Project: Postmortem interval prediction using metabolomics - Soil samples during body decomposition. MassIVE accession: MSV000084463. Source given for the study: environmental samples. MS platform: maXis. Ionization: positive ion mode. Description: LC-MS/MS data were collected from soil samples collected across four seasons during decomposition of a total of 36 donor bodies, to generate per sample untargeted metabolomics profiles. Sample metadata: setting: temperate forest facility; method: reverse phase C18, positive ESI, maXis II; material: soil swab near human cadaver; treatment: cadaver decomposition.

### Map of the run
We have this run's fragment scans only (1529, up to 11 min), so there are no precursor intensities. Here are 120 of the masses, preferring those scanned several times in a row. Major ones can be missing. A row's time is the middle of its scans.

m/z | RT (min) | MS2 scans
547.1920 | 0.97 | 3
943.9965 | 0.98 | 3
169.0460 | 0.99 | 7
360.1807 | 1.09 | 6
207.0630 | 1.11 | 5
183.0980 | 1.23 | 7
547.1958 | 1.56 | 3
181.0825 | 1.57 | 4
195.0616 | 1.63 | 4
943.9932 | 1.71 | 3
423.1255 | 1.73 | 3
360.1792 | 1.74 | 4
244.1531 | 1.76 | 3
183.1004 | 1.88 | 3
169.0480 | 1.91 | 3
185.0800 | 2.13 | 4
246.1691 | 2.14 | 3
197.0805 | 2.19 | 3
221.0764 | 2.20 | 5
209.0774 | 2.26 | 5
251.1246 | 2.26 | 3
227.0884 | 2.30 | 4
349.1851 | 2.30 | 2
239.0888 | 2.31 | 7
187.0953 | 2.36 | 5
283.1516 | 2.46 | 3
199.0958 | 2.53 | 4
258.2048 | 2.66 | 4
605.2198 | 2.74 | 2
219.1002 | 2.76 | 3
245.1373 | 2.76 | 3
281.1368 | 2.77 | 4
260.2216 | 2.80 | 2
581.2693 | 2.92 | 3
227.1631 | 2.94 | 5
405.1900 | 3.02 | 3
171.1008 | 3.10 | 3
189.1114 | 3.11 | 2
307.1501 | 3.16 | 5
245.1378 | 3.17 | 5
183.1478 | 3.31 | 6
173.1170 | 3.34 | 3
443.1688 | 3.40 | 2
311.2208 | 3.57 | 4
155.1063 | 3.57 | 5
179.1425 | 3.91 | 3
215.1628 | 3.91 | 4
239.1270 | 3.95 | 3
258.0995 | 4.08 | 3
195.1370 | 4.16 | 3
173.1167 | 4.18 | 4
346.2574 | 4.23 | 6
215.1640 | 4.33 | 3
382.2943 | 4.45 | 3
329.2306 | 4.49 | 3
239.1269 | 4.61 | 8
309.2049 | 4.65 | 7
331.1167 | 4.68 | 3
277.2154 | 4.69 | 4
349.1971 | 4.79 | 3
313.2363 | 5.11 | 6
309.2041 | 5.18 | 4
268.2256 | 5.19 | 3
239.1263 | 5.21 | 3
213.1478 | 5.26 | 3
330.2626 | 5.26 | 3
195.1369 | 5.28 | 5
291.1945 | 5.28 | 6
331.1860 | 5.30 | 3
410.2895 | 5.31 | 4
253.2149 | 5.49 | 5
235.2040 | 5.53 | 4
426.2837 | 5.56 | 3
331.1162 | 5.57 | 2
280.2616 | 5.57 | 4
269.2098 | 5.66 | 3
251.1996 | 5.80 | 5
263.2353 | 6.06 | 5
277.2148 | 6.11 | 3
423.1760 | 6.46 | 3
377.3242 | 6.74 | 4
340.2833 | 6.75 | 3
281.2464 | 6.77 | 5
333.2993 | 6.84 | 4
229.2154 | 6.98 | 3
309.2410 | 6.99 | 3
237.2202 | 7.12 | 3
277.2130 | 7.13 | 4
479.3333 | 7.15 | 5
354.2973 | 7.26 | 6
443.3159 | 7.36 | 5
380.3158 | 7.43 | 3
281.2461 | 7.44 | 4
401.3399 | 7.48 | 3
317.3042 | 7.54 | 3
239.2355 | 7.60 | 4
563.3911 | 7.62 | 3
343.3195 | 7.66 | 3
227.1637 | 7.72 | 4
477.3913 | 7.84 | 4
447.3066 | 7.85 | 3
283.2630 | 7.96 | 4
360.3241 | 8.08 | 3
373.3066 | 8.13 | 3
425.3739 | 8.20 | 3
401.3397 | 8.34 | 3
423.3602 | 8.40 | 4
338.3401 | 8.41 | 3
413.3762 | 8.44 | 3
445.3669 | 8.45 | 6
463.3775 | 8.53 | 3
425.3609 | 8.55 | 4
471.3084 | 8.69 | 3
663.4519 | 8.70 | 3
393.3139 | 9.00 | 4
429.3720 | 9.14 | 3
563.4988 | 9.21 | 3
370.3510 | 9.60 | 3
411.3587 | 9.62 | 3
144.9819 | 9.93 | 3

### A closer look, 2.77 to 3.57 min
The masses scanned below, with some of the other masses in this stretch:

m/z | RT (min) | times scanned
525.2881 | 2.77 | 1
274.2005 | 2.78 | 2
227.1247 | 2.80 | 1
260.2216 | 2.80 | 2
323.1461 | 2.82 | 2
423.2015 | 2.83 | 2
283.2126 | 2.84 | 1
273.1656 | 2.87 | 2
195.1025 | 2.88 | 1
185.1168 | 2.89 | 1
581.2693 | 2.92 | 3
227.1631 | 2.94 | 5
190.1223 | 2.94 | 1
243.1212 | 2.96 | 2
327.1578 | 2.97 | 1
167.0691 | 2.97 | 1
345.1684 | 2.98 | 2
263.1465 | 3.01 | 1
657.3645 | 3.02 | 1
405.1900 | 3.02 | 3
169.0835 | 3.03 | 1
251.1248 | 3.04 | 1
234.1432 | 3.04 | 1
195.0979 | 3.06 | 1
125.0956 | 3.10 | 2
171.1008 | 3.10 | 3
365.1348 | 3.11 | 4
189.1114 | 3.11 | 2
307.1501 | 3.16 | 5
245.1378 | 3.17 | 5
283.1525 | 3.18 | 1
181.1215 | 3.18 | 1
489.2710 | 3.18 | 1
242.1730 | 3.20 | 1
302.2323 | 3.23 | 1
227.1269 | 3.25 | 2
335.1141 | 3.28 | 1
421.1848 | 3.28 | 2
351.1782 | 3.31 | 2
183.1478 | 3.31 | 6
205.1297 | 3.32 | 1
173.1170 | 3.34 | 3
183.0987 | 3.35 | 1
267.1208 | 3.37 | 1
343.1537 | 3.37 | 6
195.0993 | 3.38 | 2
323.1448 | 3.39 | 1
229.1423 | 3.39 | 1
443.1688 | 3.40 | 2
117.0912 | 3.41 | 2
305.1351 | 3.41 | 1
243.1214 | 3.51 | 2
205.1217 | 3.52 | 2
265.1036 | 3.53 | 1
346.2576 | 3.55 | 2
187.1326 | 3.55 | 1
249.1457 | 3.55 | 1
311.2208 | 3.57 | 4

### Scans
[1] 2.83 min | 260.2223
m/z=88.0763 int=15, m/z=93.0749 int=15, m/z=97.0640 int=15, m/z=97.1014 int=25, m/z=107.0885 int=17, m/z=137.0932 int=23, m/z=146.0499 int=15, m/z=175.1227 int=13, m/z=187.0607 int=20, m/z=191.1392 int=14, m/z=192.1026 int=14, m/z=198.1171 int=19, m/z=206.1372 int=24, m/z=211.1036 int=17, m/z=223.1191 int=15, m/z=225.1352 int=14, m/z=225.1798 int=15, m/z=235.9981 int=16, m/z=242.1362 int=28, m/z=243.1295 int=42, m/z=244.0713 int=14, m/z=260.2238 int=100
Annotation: By mass alone: 97.1014 C7H13+, 88.0763 C4H10NO+.

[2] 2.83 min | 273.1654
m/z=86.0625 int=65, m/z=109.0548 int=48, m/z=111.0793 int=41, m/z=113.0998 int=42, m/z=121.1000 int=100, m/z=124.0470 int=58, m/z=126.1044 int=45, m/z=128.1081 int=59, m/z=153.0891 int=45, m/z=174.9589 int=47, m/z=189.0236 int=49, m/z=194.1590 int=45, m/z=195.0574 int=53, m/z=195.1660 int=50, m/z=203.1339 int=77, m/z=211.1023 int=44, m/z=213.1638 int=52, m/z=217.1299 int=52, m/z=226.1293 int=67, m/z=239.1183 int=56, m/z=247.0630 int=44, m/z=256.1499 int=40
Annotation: Unknown.

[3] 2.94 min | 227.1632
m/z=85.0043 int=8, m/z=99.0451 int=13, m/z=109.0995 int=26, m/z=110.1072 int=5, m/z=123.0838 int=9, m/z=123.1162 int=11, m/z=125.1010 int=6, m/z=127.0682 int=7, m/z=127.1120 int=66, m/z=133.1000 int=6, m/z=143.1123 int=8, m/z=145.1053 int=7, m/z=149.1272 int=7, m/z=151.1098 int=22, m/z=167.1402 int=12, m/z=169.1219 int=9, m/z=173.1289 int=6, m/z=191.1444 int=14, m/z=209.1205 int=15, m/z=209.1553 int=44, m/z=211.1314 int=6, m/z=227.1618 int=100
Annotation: Ion formula C13H23O3+; adduct and structure open. Confidence 0.97.
Peak assignments:
227.1618 precursor
211.1314 C12H19O3+ loss of CH4
209.1553 C13H21O2+ loss of H2O
191.1444 C13H19O+ loss of 2 H2O
169.1219 C10H17O2+ loss of C3H6O
151.1098 C10H15O+ loss of C3H8O2
133.1000 C10H13+
127.1120 C8H15O+
123.1162 C9H15+
109.0995 C8H13+
99.0451 C5H7O2+

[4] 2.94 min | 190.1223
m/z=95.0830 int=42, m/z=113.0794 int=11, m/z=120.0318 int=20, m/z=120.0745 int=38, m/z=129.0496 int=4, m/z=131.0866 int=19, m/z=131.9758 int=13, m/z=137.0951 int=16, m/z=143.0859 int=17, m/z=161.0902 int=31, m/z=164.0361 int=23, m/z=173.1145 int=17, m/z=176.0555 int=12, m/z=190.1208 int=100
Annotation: Best ion formula, uncertain: C12H16NO+. Another ion of the same compound would help confirm this.

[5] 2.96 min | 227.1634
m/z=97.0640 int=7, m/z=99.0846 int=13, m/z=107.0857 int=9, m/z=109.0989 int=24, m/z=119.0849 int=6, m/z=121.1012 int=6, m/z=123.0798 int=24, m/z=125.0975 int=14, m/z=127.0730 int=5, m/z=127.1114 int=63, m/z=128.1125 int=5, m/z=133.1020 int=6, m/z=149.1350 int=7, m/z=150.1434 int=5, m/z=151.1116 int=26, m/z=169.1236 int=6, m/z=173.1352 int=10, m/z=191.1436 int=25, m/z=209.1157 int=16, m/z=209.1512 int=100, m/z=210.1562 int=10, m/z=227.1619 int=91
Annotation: Ion formula C13H23O3+; adduct and structure open. Confidence 1.00.
Peak assignments:
227.1619 precursor
209.1512 C13H21O2+ loss of H2O
191.1436 C13H19O+ loss of 2 H2O
169.1236 C10H17O2+ loss of C3H6O
151.1116 C10H15O+ loss of C3H8O2
133.1020 C10H13+
127.1114 C8H15O+
125.0975 C8H13O+
123.0798 C8H11O+
121.1012 C9H13+
119.0849 C9H11+
107.0857 C8H11+
97.0640 C6H9O+

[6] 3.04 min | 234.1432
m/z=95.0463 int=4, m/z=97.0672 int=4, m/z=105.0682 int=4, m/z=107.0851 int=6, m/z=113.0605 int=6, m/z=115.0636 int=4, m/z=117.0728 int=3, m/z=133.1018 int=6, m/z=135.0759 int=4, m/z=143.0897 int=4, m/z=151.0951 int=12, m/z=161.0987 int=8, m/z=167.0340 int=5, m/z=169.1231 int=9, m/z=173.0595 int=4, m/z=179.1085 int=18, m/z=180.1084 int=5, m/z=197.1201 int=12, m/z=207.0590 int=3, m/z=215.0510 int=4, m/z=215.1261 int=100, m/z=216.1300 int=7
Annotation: Best ion formula, uncertain: C11H21O5+. The selected precursor is its M+1 isotope peak. Confidence 0.52.

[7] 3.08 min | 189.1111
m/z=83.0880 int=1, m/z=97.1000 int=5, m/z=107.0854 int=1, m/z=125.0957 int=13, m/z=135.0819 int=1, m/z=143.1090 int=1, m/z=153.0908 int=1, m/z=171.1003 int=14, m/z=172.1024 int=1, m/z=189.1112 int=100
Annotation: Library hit: Azelaic acid; C9H16O4; [M+H]+; OC(=O)CCCCCCCC(=O)O. Belongs to Lipids and lipid-like molecules / Fatty Acyls.
Peak assignments:
189.1112 precursor
171.1003 C9H15O3+ loss of H2O
153.0908 C9H13O2+ loss of 2 H2O
135.0819 C9H11O+ loss of 3 H2O
125.0957 C8H13O+ loss of CH2O2 + H2O
107.0854 C8H11+
97.1000 C7H13+ loss of C2H4O4

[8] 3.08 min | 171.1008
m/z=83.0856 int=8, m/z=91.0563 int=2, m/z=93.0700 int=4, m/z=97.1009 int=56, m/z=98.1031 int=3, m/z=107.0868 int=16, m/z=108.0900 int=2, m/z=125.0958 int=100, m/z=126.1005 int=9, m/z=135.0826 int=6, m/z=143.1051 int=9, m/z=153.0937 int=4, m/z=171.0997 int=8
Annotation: Appears at about the same time as scan 7, and together they fit one molecule, C9H16O4, as [M+H]+ there and [M+H-H2O]+ here. So this ion is probably C9H15O3+.
Peak assignments:
171.0997 precursor
143.1051 C8H15O2+ loss of CO
125.0958 C8H13O+ loss of CH2O2
107.0868 C8H11+ loss of CH2O2 + H2O
97.1009 C7H13+ loss of C2H2O3
83.0856 C6H11+ loss of C3H4O3

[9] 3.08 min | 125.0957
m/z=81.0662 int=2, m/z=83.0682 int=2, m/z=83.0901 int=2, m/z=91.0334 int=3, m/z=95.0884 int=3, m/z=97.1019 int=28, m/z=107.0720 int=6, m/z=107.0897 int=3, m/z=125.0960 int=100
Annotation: Ion formula C8H13O+; adduct and structure open. Confidence 0.99.
Peak assignments:
125.0960 precursor
97.1019 C7H13+ loss of CO

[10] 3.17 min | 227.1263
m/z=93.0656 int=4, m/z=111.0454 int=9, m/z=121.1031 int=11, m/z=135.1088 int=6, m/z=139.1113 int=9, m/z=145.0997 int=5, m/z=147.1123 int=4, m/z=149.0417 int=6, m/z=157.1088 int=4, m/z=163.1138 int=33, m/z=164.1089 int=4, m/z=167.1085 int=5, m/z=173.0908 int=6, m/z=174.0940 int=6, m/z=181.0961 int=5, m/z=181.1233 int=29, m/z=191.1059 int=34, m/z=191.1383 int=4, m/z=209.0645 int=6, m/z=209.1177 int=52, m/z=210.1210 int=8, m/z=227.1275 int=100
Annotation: Ion formula C12H19O4+; adduct and structure open. Confidence 0.91.
Peak assignments:
227.1275 precursor
209.1177 C12H17O3+ loss of H2O
191.1059 C12H15O2+ loss of 2 H2O
181.1233 C11H17O2+ loss of CH2O2
167.1085 C10H15O2+ loss of C2H4O2
145.0997 C11H13+
139.1113 C9H15O+ loss of C3H4O3
111.0454 C6H7O2+

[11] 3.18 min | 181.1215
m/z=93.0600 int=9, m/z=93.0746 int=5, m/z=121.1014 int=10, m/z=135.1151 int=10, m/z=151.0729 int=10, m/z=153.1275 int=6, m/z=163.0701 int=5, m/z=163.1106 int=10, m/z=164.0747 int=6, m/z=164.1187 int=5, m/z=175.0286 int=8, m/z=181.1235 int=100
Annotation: Likely formula C11H16O2 ([M+H]+, ion C11H17O2+).

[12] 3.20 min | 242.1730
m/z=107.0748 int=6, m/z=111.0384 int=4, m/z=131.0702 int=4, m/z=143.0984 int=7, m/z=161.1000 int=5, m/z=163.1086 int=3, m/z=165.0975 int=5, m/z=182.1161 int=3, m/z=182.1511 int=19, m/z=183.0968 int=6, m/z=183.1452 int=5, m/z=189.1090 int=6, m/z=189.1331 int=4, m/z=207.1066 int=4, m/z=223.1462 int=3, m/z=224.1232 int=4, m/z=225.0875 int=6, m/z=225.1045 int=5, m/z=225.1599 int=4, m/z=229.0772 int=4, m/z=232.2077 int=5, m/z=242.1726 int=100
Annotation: Mass differences fit C2H4O2 to 182.1511.

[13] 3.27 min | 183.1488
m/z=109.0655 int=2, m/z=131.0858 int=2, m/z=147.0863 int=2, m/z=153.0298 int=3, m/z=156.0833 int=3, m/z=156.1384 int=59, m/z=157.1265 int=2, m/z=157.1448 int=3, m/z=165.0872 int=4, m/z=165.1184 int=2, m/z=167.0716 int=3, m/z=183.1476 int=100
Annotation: Ion formula C10H19N2O+; adduct and structure open. Confidence 0.97.
Peak assignments:
183.1476 precursor
156.1384 C9H18NO+ loss of HCN

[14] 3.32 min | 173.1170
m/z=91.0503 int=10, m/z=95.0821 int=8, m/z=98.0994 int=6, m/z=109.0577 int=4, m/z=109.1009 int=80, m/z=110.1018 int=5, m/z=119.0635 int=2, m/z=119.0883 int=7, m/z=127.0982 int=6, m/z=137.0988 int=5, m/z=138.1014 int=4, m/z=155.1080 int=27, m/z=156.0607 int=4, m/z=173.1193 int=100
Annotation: Likely formula C9H16O3 ([M+H]+, ion C9H17O3+). This scan alone may not settle the call. Confidence 0.88.
Peak assignments:
155.1080 C9H15O2+ loss of H2O
109.1009 C8H13+ loss of CH2O2 + H2O

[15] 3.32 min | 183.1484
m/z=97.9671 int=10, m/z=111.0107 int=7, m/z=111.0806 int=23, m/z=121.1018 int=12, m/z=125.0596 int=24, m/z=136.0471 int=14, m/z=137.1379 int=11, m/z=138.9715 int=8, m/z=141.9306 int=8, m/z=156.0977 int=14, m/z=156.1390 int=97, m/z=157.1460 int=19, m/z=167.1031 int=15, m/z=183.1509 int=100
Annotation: Ion formula C10H19N2O+; adduct and structure open. This scan alone may not settle the call. Confidence 0.95.
Peak assignments:
183.1509 precursor
156.1390 C9H18NO+ loss of HCN
121.1018 C9H13+ loss of CH6N2O
111.0806 C7H11O+ loss of C3H8N2

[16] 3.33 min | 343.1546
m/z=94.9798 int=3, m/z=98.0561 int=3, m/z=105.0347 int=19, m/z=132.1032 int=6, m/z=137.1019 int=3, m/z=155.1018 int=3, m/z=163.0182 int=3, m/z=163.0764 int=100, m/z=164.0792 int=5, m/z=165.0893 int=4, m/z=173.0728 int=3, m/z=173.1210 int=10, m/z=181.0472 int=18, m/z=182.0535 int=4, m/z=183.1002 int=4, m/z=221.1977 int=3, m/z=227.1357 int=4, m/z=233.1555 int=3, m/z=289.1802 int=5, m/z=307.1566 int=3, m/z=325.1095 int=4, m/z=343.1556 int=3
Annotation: Tentatively Di(propylene glycol) dibenzoate, CC(COCC(C)OC(=O)c1ccccc1)OC(=O)c1ccccc1 (C20H22O5, [M+H]+). Confidence 0.54.
Structure candidates for C20H22O5 [M+H]+, most likely first:
Di(propylene glycol) dibenzoate, CC(COCC(C)OC(=O)c1ccccc1)OC(=O)c1ccccc1 54%
2-(2-benzoyloxypropoxy)propyl benzoate, CC(COC(=O)c1ccccc1)OCC(C)OC(=O)c1ccccc1 8%
3-(3-benzoyloxypropoxy)propyl benzoate, O=C(OCCCOCCCOC(=O)c1ccccc1)c1ccccc1 6%
something else 32%
Peak assignments:
343.1556 precursor
165.0893 C10H13O2+
163.0764 C10H11O2+
105.0347 C7H5O+

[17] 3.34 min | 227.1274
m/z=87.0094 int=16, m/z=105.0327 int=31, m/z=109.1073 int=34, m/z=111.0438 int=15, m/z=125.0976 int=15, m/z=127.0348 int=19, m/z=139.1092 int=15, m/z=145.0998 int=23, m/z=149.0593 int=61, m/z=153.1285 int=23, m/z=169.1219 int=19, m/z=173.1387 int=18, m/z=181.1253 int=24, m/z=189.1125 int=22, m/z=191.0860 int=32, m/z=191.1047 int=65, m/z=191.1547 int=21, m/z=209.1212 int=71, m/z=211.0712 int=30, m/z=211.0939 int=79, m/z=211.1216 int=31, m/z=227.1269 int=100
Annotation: Best ion formula, uncertain: C12H19O4+.

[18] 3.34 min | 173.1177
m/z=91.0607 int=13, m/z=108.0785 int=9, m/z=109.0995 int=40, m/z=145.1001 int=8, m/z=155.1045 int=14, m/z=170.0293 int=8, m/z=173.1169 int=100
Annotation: Best ion formula, uncertain: C9H17O3+.

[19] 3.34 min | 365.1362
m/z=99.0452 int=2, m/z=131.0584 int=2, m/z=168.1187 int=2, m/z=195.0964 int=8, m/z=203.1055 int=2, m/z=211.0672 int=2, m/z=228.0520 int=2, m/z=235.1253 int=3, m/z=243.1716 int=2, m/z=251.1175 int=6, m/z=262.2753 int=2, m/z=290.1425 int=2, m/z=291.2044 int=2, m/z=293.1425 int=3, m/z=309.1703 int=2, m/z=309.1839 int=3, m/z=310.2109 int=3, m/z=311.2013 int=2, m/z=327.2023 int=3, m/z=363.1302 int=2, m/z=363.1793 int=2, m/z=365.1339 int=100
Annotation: Best ion formula, uncertain: C20H22NaO5+. Another ion of the same compound would help confirm this.

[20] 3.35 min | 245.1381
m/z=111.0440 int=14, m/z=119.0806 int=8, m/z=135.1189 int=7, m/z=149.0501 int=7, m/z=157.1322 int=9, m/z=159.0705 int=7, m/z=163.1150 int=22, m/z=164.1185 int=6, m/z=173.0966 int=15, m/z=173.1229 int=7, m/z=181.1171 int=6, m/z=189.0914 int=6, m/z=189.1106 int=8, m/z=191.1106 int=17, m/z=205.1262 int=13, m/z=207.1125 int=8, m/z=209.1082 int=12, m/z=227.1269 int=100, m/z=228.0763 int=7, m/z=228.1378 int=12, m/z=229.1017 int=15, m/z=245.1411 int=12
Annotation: Likely formula C12H20O5 ([M+H]+, ion C12H21O5+). This scan alone may not settle the call. Confidence 0.78.
Structure candidates for C12H20O5 [M+H]+, most likely first:
4-Oxododecanedioic acid, O=C(O)CCCCCCCC(=O)CCC(=O)O 14%
something else 86%
Peak assignments:
245.1411 precursor
227.1269 C12H19O4+ loss of H2O
189.1106 C9H17O4+ loss of C3H4O
173.0966 C12H13O+
111.0440 C6H7O2+

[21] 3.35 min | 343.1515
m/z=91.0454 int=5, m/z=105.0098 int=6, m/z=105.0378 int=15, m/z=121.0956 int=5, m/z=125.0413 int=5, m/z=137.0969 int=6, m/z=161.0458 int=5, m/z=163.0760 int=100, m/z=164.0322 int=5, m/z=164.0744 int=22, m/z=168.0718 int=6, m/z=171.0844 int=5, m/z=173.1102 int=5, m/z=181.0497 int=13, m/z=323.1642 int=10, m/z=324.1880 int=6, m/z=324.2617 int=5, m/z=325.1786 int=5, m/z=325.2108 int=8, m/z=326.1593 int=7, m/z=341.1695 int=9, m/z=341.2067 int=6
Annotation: Likely Di(propylene glycol) dibenzoate, CC(COCC(C)OC(=O)c1ccccc1)OC(=O)c1ccccc1 or a close isomer (C20H22O5, [M+H]+). Confidence 0.74.
Structure candidates for C20H22O5 [M+H]+, most likely first:
Di(propylene glycol) dibenzoate, CC(COCC(C)OC(=O)c1ccccc1)OC(=O)c1ccccc1 43%
something else 57%
Peak assignments:
181.0497 C9H9O4+
163.0760 C10H11O2+
161.0458 C6H9O5+
137.0969 C9H13O+

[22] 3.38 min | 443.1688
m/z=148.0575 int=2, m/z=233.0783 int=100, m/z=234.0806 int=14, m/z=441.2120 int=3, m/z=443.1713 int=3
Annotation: Ion formula C22H28NaO8+; adduct and structure open. Confidence 0.97.

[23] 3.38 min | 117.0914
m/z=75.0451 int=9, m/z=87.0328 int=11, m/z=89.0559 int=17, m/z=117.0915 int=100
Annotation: Ion formula C6H13O2+; adduct and structure open. This scan alone may not settle the call.

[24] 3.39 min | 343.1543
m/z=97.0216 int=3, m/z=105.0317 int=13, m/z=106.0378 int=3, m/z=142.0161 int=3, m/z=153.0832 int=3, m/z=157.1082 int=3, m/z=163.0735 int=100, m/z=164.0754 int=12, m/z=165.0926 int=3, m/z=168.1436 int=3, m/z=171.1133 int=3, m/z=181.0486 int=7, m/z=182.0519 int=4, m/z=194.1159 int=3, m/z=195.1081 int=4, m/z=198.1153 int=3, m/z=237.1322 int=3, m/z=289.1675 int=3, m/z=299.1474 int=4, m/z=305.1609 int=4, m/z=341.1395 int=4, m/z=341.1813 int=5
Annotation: Tentatively Di(propylene glycol) dibenzoate, CC(COCC(C)OC(=O)c1ccccc1)OC(=O)c1ccccc1 (C20H22O5, [M+H]+). This scan alone may not settle the call. Confidence 0.50.
Structure candidates for C20H22O5 [M+H]+, most likely first:
Di(propylene glycol) dibenzoate, CC(COCC(C)OC(=O)c1ccccc1)OC(=O)c1ccccc1 50%
2-(2-benzoyloxypropoxy)propyl benzoate, CC(COC(=O)c1ccccc1)OCC(C)OC(=O)c1ccccc1 9%
3-(3-benzoyloxypropoxy)propyl benzoate, O=C(OCCCOCCCOC(=O)c1ccccc1)c1ccccc1 7%
something else 34%
Peak assignments:
181.0486 C9H9O4+
163.0735 C10H11O2+
105.0317 C7H5O+

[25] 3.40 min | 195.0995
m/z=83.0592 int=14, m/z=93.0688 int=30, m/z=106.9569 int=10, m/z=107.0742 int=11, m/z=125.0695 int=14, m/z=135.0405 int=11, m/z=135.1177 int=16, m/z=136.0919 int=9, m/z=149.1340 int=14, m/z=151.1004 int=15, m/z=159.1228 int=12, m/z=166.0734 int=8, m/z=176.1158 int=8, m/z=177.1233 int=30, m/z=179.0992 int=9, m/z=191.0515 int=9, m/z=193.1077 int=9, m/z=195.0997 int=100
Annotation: Comes out with scan 14, and together they fit one molecule, C9H16O3, as [M+H]+ there and [M+Na]+ here. Going by this scan only: Best ion formula, uncertain: C11H15O3+. This scan alone may not settle the call.

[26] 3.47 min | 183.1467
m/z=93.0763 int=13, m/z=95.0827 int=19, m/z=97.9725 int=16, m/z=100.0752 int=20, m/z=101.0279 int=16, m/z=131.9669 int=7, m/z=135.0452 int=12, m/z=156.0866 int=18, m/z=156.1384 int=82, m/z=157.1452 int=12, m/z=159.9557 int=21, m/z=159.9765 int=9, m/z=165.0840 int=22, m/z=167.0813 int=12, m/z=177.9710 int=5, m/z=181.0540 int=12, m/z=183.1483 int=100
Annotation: Best ion formula, uncertain: C10H19N2O+. This scan alone may not settle the call.

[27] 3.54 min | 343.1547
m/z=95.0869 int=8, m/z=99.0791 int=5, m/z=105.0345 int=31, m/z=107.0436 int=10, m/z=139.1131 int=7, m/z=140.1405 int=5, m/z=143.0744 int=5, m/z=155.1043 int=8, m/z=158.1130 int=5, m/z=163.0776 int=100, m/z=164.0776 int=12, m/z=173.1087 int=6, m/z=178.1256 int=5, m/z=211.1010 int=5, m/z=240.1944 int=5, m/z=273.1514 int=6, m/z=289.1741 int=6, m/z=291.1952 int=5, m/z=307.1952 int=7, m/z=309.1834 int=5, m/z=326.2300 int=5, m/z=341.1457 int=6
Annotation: Best ion formula, uncertain: C20H23O5+. Some main peaks are unassigned, so the spectrum may be mixed.

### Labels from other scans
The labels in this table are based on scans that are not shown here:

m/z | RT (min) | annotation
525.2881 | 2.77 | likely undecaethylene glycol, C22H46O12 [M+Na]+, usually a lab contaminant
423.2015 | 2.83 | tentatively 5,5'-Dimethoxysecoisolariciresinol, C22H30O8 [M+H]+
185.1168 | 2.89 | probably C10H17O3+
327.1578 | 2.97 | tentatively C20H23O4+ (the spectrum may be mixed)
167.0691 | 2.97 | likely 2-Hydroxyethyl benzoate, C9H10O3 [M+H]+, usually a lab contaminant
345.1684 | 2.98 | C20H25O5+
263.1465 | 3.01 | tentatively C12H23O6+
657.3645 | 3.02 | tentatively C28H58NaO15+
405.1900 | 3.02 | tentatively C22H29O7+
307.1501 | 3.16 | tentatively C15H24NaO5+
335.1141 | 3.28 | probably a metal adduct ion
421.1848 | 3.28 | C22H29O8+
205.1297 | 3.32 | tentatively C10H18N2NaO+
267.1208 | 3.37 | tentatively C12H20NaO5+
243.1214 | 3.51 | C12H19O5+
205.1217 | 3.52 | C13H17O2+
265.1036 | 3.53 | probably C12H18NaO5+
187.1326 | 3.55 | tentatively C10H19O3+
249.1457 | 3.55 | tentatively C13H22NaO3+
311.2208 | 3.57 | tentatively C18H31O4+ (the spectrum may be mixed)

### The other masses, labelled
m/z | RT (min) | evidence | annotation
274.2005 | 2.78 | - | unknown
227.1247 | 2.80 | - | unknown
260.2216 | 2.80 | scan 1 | unknown
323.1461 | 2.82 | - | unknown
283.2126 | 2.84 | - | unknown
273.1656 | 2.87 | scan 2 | unknown
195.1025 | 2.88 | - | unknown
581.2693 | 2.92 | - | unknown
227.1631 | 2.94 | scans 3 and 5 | C13H23O3+
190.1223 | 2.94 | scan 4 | tentatively C12H16NO+
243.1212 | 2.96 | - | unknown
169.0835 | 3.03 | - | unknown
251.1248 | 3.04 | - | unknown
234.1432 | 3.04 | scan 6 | perhaps an isotope peak of C11H21O5+
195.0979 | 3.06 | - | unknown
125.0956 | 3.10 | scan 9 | C8H13O+
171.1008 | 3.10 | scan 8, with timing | probably [M+H-H2O]+ of the molecule that gives 189.1114 (putatively Azelaic acid)
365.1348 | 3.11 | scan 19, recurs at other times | tentatively C20H22NaO5+ (perhaps background, or a peak's tail)
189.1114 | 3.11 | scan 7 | putatively Azelaic acid, C9H16O4 [M+H]+
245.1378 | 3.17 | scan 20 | probably C12H20O5 [M+H]+
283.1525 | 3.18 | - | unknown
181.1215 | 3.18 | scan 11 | probably C11H16O2 [M+H]+
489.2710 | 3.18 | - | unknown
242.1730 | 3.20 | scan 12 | unknown
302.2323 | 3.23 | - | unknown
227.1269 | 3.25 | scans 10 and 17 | C12H19O4+
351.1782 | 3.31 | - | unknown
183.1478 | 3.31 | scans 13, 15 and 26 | C10H19N2O+
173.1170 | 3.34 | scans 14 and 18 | probably C9H16O3 [M+H]+
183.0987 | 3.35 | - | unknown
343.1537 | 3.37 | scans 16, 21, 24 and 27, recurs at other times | likely Di(propylene glycol) dibenzoate or an isomer, C20H22O5 [M+H]+, usually a lab contaminant (perhaps background, or a peak's tail)
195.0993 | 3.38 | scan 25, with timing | tentatively C11H15O3+, though it may just be [M+Na]+ of the molecule that gives 173.1170 (C9H16O3)
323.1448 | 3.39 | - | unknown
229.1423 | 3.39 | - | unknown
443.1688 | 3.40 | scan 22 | C22H28NaO8+
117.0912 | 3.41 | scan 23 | probably C6H13O2+
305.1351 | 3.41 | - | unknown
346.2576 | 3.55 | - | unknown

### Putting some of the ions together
- At 3.11 min, 2 masses probably come from one molecule, putatively Azelaic acid (C9H16O4): 189.1114 [M+H]+ and 171.1008 [M+H-H2O]+.